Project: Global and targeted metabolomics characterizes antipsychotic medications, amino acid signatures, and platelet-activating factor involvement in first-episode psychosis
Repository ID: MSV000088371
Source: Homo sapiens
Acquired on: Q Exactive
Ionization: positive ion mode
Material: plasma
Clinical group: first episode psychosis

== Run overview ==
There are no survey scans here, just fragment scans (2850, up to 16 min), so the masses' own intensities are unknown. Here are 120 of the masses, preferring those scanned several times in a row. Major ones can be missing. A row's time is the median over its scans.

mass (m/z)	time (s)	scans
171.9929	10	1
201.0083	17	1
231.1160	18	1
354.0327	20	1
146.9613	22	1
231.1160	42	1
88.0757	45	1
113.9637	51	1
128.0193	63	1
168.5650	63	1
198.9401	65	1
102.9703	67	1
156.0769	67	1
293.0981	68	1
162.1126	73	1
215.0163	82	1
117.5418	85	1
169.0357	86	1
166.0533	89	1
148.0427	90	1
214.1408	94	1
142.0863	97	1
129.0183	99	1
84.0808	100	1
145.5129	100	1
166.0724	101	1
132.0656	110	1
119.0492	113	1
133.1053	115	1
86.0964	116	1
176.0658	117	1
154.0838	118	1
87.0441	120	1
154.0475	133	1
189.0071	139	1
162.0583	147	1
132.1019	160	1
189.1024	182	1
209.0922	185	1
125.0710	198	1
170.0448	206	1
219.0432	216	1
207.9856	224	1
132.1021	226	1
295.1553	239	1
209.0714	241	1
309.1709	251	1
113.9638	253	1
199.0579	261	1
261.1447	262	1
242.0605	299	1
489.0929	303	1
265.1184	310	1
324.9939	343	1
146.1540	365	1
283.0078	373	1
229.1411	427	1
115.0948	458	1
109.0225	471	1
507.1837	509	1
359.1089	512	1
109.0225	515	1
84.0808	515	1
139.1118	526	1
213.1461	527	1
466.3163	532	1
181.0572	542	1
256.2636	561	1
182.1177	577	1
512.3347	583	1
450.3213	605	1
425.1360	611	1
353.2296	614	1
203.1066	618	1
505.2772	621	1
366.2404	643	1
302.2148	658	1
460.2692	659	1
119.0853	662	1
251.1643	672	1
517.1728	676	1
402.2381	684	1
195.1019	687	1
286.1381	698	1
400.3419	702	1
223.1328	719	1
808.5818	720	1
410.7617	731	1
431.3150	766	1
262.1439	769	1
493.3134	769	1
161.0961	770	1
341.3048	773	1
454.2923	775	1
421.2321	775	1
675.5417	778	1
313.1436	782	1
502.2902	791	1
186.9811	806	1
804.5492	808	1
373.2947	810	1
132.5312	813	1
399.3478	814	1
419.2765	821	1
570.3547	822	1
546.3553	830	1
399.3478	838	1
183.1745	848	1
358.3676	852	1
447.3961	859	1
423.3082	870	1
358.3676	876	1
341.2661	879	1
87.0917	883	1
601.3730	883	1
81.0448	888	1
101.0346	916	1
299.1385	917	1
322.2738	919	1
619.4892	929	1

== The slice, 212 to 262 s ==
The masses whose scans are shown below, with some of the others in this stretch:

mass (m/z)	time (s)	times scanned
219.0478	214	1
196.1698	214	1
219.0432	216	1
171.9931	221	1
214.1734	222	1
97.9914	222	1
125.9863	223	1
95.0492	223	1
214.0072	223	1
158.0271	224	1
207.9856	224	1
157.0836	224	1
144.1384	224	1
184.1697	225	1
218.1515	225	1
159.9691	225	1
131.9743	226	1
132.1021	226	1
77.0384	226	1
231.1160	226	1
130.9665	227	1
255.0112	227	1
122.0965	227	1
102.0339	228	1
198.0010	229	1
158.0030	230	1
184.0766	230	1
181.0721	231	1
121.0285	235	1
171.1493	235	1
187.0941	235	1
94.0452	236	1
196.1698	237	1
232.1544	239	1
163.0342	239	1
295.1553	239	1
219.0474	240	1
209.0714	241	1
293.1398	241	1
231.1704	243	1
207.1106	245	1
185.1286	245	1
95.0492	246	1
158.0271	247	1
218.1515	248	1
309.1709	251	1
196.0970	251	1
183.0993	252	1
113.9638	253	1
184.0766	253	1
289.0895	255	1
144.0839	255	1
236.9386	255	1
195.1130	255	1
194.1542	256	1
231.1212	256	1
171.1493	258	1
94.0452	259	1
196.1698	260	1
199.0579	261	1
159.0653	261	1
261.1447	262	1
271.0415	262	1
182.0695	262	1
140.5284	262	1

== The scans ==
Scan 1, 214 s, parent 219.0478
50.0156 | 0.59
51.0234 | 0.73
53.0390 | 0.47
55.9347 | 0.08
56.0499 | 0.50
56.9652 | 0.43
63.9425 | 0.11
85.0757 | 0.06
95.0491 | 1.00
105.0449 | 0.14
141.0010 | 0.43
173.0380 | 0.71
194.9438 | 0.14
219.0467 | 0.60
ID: C12H10O2S, seen as [M+H]+; assigned to Diphenylsulfone, O=S(=O)(c1ccccc1)c1ccccc1.
Peaks: m/z 219.0467 precursor; m/z 141.0010 C6H5O2S+; m/z 95.0491 C6H7O+; m/z 53.0390 C4H5+; m/z 51.0234 C4H3+; m/z 50.0156 C4H2+•
Candidates for C12H10O2S [M+H]+, with the chance of each: Diphenylsulfone, O=S(=O)(c1ccccc1)c1ccccc1 90%; other 10%

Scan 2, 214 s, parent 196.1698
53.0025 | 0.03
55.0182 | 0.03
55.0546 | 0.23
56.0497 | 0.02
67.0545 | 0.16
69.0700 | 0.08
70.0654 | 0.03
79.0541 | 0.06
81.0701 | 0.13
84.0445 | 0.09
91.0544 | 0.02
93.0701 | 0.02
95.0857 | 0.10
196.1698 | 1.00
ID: C12H22NO+; most likely C12H21NO as [M+H]+. No structure assigned.
Peaks: m/z 196.1698 precursor; m/z 95.0857 C7H11+; m/z 93.0701 C7H9+; m/z 91.0544 C7H7+; m/z 84.0445 C4H6NO+; m/z 81.0701 C6H9+; m/z 79.0541 C6H7+; m/z 70.0654 C4H8N+; m/z 69.0700 C5H9+; m/z 67.0545 C5H7+; m/z 56.0497 C3H6N+; m/z 55.0546 C4H7+; m/z 55.0182 C3H3O+; m/z 53.0025 C3HO+
Candidates for C12H21NO [M+H]+, with the chance of each: 5-[(E)-oct-1-enyl]pyrrolidin-2-one, CCCCCCC=CC1CCC(=O)N1 16%; other 84%

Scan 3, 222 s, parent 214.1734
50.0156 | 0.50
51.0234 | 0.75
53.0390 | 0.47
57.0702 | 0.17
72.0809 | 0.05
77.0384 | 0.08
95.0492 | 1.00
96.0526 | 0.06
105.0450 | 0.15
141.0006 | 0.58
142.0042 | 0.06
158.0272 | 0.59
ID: Unassigned.

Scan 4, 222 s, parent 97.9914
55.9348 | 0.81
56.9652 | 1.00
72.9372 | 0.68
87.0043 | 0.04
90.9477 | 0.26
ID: Reads as inorganic or metal-containing ion.

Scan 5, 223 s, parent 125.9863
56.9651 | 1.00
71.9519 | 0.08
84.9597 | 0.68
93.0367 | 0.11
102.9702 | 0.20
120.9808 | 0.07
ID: Reads as inorganic or metal-containing ion.

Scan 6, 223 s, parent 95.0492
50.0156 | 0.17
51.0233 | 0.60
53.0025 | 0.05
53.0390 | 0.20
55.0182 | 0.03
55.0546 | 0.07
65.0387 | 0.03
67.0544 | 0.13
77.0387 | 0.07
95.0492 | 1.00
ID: Composition C6H7O+; not identified further.
Peaks: m/z 95.0492 precursor; m/z 77.0387 C6H5+; m/z 67.0544 C5H7+; m/z 65.0387 C5H5+; m/z 55.0182 C3H3O+; m/z 53.0390 C4H5+; m/z 53.0025 C3HO+; m/z 51.0233 C4H3+; m/z 50.0156 C4H2+•

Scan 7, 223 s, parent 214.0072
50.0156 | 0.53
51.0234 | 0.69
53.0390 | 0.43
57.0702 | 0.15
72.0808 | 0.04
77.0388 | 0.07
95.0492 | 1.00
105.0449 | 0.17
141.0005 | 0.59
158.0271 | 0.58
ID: No annotation.

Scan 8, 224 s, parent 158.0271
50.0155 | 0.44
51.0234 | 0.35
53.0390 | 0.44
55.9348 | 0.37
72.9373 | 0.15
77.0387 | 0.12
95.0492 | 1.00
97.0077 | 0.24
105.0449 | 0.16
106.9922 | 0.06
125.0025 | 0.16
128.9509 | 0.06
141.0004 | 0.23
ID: Composition C6H8NO2S+; not identified further.
Peaks: m/z 141.0004 C6H5O2S+; m/z 95.0492 C6H7O+; m/z 77.0387 C6H5+; m/z 53.0390 C4H5+; m/z 51.0234 C4H3+; m/z 50.0155 C4H2+•

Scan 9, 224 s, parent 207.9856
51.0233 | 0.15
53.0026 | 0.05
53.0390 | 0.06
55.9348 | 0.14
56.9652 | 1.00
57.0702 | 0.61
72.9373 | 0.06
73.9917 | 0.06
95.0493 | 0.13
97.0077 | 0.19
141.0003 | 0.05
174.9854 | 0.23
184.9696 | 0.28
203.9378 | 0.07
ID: No confident match or formula.

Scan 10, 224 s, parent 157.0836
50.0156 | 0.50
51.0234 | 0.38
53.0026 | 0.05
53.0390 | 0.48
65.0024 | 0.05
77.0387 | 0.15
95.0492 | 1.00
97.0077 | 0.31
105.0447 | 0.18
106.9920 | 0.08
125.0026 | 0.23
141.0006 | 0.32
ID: Ion formula probably C6H14NaO3+. The call may need more than this one scan.

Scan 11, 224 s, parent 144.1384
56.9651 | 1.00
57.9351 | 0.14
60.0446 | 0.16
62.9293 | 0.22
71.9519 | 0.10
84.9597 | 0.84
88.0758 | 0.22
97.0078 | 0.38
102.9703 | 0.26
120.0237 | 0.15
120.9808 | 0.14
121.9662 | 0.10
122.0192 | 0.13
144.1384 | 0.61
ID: Composition C8H18NO+; not identified further. A better scan would help confirm this. Some main peaks are unassigned, so the spectrum may be mixed.

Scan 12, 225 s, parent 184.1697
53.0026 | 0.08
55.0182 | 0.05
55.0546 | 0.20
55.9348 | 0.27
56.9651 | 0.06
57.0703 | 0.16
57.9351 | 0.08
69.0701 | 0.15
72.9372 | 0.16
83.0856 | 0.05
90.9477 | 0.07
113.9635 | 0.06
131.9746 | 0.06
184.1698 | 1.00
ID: Composition C11H22NO+; not identified further.

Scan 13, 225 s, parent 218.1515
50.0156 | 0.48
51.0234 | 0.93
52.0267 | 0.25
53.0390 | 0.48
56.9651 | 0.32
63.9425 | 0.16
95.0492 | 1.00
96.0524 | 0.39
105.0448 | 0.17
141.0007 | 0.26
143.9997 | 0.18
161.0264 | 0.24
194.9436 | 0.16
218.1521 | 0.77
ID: By mass alone: 95.0492 C6H7O+, 53.0390 C4H5+, 51.0234 C4H3+.

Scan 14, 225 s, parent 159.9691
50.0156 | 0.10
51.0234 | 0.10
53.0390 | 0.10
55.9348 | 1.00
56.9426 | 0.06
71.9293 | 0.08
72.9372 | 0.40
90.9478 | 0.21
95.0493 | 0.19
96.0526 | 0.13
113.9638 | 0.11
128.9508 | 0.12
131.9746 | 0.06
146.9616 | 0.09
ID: Reads as iron adduct ion (FeC3H6NO3+).

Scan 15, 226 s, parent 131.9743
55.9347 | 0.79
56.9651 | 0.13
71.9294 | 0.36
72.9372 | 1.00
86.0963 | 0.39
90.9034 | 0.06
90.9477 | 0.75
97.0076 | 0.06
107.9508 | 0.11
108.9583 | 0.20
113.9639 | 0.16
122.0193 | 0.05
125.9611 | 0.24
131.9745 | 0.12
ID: Reads as inorganic or metal-containing ion.

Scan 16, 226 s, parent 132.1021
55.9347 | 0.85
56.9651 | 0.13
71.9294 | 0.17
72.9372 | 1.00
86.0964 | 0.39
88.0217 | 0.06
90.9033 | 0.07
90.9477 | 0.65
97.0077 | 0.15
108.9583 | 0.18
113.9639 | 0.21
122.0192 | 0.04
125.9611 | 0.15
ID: Composition C6H14NO2+; not identified further. Some main peaks are unassigned, so the spectrum may be mixed.

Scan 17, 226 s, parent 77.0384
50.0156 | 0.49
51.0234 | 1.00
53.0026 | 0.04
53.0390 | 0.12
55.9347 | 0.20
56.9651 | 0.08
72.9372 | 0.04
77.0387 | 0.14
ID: Tentatively Phenol, Oc1ccccc1 (C6H6O, [M+H-H2O]+).
Peaks: m/z 77.0387 precursor; m/z 51.0234 C4H3+; m/z 50.0156 C4H2+•
Candidates for C6H6O [M+H-H2O]+, with the chance of each: Phenol, Oc1ccccc1 68%; other 32%

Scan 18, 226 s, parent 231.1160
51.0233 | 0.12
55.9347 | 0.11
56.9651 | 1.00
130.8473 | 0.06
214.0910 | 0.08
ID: Reads as inorganic or metal-containing ion. A better scan would help confirm this.

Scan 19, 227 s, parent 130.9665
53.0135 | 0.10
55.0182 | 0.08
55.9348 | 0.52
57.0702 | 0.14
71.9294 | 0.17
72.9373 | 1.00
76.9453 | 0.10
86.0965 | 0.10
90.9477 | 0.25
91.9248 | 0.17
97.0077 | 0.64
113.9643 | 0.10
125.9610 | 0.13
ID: Reads as inorganic or metal-containing ion.

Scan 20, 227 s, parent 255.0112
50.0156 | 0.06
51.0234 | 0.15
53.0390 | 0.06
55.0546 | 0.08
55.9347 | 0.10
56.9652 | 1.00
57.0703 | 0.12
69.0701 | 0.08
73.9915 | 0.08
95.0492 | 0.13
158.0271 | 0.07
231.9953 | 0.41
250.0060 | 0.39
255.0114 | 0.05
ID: By mass alone: 53.0390 C4H5+, 51.0234 C4H3+.

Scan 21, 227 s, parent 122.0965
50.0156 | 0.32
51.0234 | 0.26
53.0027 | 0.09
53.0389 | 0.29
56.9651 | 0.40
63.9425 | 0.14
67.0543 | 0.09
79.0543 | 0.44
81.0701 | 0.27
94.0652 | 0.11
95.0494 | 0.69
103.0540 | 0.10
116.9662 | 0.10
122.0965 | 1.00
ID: Composition C8H12N+; not identified further.
Peaks: m/z 122.0965 precursor; m/z 94.0652 C6H8N+; m/z 81.0701 C6H9+; m/z 79.0543 C6H7+; m/z 67.0543 C5H7+; m/z 53.0389 C4H5+; m/z 51.0234 C4H3+; m/z 50.0156 C4H2+•

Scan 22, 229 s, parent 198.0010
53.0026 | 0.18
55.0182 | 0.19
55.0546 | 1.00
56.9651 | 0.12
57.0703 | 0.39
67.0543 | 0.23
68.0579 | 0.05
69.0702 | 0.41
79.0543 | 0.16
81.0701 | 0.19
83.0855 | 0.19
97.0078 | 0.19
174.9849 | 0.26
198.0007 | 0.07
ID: No annotation.

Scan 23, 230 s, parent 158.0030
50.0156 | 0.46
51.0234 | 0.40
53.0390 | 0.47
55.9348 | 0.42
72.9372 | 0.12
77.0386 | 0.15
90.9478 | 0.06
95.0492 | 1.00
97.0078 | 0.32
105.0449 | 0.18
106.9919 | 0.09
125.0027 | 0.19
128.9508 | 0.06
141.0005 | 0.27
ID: Unknown.

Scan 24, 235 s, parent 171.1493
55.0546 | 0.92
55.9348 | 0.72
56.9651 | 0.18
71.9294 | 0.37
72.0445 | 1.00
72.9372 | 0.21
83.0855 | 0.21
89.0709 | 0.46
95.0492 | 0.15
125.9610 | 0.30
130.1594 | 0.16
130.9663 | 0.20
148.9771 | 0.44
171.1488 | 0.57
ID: C9H19N2O+; most likely C9H18N2O as [M+H]+. No structure assigned.
Peaks: m/z 171.1488 precursor; m/z 89.0709 C3H9N2O+; m/z 83.0855 C6H11+; m/z 72.0445 C3H6NO+; m/z 55.0546 C4H7+
Candidates for C9H18N2O [M+H]+, with the chance of each: 3-Cyclohexyl-1,1-dimethylurea, CN(C)C(=O)NC1CCCCC1 30%; N,N,4,4,6-pentamethyl-5,6-dihydro-1,3-oxazin-2-amine, CC1CC(C)(C)N=C(N(C)C)O1 3%; other 67%

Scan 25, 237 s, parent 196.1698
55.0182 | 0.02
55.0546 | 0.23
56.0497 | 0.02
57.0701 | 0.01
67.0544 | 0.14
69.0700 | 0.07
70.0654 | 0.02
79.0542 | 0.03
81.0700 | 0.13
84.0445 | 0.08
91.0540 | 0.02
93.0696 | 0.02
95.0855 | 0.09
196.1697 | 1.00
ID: C12H22NO+; most likely C12H21NO as [M+H]+. No structure assigned.
Peaks: m/z 196.1697 precursor; m/z 95.0855 C7H11+; m/z 93.0696 C7H9+; m/z 91.0540 C7H7+; m/z 84.0445 C4H6NO+; m/z 81.0700 C6H9+; m/z 79.0542 C6H7+; m/z 70.0654 C4H8N+; m/z 69.0700 C5H9+; m/z 67.0544 C5H7+; m/z 57.0701 C4H9+; m/z 56.0497 C3H6N+; m/z 55.0546 C4H7+; m/z 55.0182 C3H3O+
Candidates for C12H21NO [M+H]+, with the chance of each: 5-[(E)-oct-1-enyl]pyrrolidin-2-one, CCCCCCC=CC1CCC(=O)N1 17%; other 83%

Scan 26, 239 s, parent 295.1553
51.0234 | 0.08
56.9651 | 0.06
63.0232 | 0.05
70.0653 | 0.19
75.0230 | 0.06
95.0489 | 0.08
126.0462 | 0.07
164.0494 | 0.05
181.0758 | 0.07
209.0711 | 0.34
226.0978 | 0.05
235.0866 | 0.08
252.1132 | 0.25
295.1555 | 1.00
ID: C17H19N4O+; most likely C17H18N4O as [M+H]+. No structure assigned.
Peaks: m/z 295.1555 precursor; m/z 252.1132 C15H14N3O+; m/z 235.0866 C15H11N2O+; m/z 226.0978 C13H12N3O+; m/z 209.0711 C13H9N2O+; m/z 181.0758 C12H9N2+; m/z 126.0462 C10H6+•; m/z 95.0489 C6H7O+; m/z 70.0653 C4H8N+; m/z 63.0232 C5H3+; m/z 51.0234 C4H3+
Candidates for C17H18N4O [M+H]+, with the chance of each: 6-piperazin-1-yl-11H-benzo[b][1,4]benzodiazepin-3-ol, Oc1ccc2c(c1)N=C(N1CCNCC1)c1ccccc1N2 15%; O=C1CC=CC2=C1C(N1CCNCC1)=Nc1ccccc1N2 7%; 6-piperazin-1-yl-11H-benzo[b][1,4]benzodiazepin-2-ol, Oc1ccc2c(c1)Nc1ccccc1C(N1CCNCC1)=N2 (in silico) 3%; other 75%

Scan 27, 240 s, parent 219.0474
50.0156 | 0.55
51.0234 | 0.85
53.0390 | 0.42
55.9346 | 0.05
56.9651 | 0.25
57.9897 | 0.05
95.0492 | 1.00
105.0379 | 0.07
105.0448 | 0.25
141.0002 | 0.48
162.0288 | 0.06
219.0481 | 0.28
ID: Composition C12H11O2S+; not identified further.
Peaks: m/z 219.0481 precursor; m/z 141.0002 C6H5O2S+; m/z 95.0492 C6H7O+; m/z 53.0390 C4H5+; m/z 51.0234 C4H3+; m/z 50.0156 C4H2+•

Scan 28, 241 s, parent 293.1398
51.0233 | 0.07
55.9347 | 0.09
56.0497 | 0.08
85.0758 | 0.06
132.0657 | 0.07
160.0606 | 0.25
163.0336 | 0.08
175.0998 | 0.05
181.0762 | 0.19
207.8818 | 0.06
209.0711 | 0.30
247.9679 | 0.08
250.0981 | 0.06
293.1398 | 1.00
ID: By mass alone: 85.0758 C4H9N2+, 56.0497 C3H6N+, 51.0233 C4H3+.

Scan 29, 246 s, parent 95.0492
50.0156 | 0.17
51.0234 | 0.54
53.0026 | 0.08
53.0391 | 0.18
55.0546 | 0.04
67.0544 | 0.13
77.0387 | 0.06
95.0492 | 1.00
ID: Composition C6H7O+; not identified further.
Peaks: m/z 95.0492 precursor; m/z 77.0387 C6H5+; m/z 67.0544 C5H7+; m/z 53.0391 C4H5+; m/z 53.0026 C3HO+; m/z 51.0234 C4H3+; m/z 50.0156 C4H2+•

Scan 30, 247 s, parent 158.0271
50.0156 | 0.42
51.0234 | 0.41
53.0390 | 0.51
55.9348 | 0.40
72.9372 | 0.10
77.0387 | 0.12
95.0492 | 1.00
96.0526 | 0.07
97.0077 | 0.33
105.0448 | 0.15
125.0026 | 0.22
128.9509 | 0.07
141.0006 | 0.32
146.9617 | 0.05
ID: Composition C6H8NO2S+; not identified further. Class: Benzene and substituted derivatives.
Peaks: m/z 141.0006 C6H5O2S+; m/z 95.0492 C6H7O+; m/z 77.0387 C6H5+; m/z 53.0390 C4H5+; m/z 51.0234 C4H3+; m/z 50.0156 C4H2+•

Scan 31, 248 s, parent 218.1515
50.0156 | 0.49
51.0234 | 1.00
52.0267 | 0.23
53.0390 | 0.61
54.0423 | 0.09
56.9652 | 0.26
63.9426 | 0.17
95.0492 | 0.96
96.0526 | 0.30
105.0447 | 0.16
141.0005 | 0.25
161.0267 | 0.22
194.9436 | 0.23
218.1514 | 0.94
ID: Composition C12H21NNaO+; not identified further. Another ion of the same compound would help confirm this.
Peaks: m/z 218.1514 precursor; m/z 95.0492 C6H7O+; m/z 53.0390 C4H5+; m/z 51.0234 C4H3+; m/z 50.0156 C4H2+•

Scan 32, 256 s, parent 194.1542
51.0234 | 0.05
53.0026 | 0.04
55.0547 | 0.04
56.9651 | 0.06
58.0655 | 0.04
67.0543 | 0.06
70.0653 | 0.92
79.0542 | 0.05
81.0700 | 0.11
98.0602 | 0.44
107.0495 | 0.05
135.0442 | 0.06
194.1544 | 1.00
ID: Composition C12H20NO+; not identified further.
Peaks: m/z 194.1544 precursor; m/z 107.0495 C7H7O+; m/z 98.0602 C5H8NO+; m/z 81.0700 C6H9+; m/z 79.0542 C6H7+; m/z 70.0653 C4H8N+; m/z 67.0543 C5H7+; m/z 58.0655 C3H8N+; m/z 55.0547 C4H7+; m/z 53.0026 C3HO+; m/z 51.0234 C4H3+

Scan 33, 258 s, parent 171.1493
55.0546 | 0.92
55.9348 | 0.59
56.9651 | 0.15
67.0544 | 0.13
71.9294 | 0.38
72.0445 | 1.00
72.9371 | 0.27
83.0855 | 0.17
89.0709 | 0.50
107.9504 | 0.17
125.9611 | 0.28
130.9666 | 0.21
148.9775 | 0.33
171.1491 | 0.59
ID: C9H19N2O+; most likely C9H18N2O as [M+H]+. No structure assigned.
Peaks: m/z 171.1491 precursor; m/z 89.0709 C3H9N2O+; m/z 83.0855 C6H11+; m/z 72.0445 C3H6NO+; m/z 67.0544 C5H7+; m/z 55.0546 C4H7+
Candidates for C9H18N2O [M+H]+, with the chance of each: 3-Cyclohexyl-1,1-dimethylurea, CN(C)C(=O)NC1CCCCC1 30%; N,N,4,4,6-pentamethyl-5,6-dihydro-1,3-oxazin-2-amine, CC1CC(C)(C)N=C(N(C)C)O1 3%; other 67%

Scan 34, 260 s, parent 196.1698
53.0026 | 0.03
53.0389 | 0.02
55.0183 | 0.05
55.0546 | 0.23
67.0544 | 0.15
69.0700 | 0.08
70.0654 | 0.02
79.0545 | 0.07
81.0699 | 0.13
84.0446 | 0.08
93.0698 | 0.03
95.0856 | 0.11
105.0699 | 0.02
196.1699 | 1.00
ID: C12H22NO+; most likely C12H21NO as [M+H]+. No structure assigned.
Peaks: m/z 196.1699 precursor; m/z 105.0699 C8H9+; m/z 95.0856 C7H11+; m/z 93.0698 C7H9+; m/z 84.0446 C4H6NO+; m/z 81.0699 C6H9+; m/z 79.0545 C6H7+; m/z 70.0654 C4H8N+; m/z 69.0700 C5H9+; m/z 67.0544 C5H7+; m/z 55.0546 C4H7+; m/z 55.0183 C3H3O+; m/z 53.0389 C4H5+; m/z 53.0026 C3HO+
Candidates for C12H21NO [M+H]+, with the chance of each: 5-[(E)-oct-1-enyl]pyrrolidin-2-one, CCCCCCC=CC1CCC(=O)N1 16%; other 84%

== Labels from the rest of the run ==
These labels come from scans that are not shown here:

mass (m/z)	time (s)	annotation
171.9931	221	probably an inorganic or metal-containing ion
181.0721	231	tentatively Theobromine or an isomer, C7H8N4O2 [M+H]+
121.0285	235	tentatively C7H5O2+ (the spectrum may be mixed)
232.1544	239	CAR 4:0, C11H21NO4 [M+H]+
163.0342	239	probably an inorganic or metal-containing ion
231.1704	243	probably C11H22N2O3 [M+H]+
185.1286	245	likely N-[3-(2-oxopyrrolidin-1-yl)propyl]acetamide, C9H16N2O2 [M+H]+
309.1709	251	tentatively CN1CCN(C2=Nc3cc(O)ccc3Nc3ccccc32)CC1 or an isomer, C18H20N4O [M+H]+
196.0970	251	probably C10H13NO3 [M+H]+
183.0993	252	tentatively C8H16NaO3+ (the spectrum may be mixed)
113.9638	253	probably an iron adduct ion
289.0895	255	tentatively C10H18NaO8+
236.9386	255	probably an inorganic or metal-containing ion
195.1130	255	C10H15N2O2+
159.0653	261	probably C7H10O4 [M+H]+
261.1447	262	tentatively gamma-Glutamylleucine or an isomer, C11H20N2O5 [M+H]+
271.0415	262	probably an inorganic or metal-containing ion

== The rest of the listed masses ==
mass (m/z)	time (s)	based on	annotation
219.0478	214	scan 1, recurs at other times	Diphenylsulfone, C12H10O2S [M+H]+, usually a lab contaminant (perhaps background, or a peak's tail)
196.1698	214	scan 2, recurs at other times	probably C12H21NO [M+H]+ (perhaps background, or a peak's tail)
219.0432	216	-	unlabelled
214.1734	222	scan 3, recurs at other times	unlabelled (perhaps background, or a peak's tail)
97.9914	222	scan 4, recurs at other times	probably an inorganic or metal-containing ion (perhaps background, or a peak's tail)
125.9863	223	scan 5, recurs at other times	probably an inorganic or metal-containing ion (perhaps background, or a peak's tail)
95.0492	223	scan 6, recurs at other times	C6H7O+ (perhaps background, or a peak's tail)
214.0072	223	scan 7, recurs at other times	unlabelled (perhaps background, or a peak's tail)
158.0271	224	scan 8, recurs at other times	C6H8NO2S+ (perhaps background, or a peak's tail)
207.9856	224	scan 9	unlabelled
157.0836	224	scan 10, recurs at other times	tentatively C6H14NaO3+ (perhaps background, or a peak's tail)
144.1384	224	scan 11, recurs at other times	probably C8H18NO+ (the spectrum may be mixed) (perhaps background, or a peak's tail)
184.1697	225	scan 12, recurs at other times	probably C11H22NO+ (perhaps background, or a peak's tail)
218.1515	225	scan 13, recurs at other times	unlabelled (perhaps background, or a peak's tail)
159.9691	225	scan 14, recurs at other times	probably an iron adduct ion (perhaps background, or a peak's tail)
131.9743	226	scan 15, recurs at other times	probably an inorganic or metal-containing ion (perhaps background, or a peak's tail)
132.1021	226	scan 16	probably C6H14NO2+ (the spectrum may be mixed)
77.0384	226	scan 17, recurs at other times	tentatively Phenol, C6H6O [M+H-H2O]+ (perhaps background, or a peak's tail)
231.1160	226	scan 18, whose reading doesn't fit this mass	unlabelled
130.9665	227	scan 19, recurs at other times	probably an inorganic or metal-containing ion (perhaps background, or a peak's tail)
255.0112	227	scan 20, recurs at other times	unlabelled (perhaps background, or a peak's tail)
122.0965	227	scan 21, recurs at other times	C8H12N+ (perhaps background, or a peak's tail)
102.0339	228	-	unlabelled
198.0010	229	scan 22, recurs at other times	unlabelled (perhaps background, or a peak's tail)
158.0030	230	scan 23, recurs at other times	unlabelled (perhaps background, or a peak's tail)
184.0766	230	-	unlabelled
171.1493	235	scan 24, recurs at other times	probably C9H18N2O [M+H]+ (perhaps background, or a peak's tail)
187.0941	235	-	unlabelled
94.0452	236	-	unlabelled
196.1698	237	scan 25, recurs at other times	probably C12H21NO [M+H]+ (perhaps background, or a peak's tail)
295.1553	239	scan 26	probably C17H18N4O [M+H]+
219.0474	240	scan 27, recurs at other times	C12H11O2S+ (perhaps background, or a peak's tail)
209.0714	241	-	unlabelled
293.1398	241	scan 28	unlabelled
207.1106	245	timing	probably [M+Na]+ of the molecule that gives 185.1286 (likely N-[3-(2-oxopyrrolidin-1-yl)propyl]acetamide)
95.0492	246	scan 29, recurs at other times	C6H7O+ (perhaps background, or a peak's tail)
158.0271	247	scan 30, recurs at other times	C6H8NO2S+ (perhaps background, or a peak's tail)
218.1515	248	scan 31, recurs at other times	probably C12H21NNaO+ (perhaps background, or a peak's tail)
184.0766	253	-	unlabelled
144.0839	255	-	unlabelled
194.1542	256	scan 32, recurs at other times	C12H20NO+ (perhaps background, or a peak's tail)
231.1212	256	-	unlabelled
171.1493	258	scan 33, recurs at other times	probably C9H18N2O [M+H]+ (perhaps background, or a peak's tail)
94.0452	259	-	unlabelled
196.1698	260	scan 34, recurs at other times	probably C12H21NO [M+H]+ (perhaps background, or a peak's tail)
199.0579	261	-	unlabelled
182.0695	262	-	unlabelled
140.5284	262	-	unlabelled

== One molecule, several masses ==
- At 245 s, 2 masses probably come from one molecule, likely N-[3-(2-oxopyrrolidin-1-yl)propyl]acetamide (C9H16N2O2): 185.1286 [M+H]+ and 207.1106 [M+Na]+.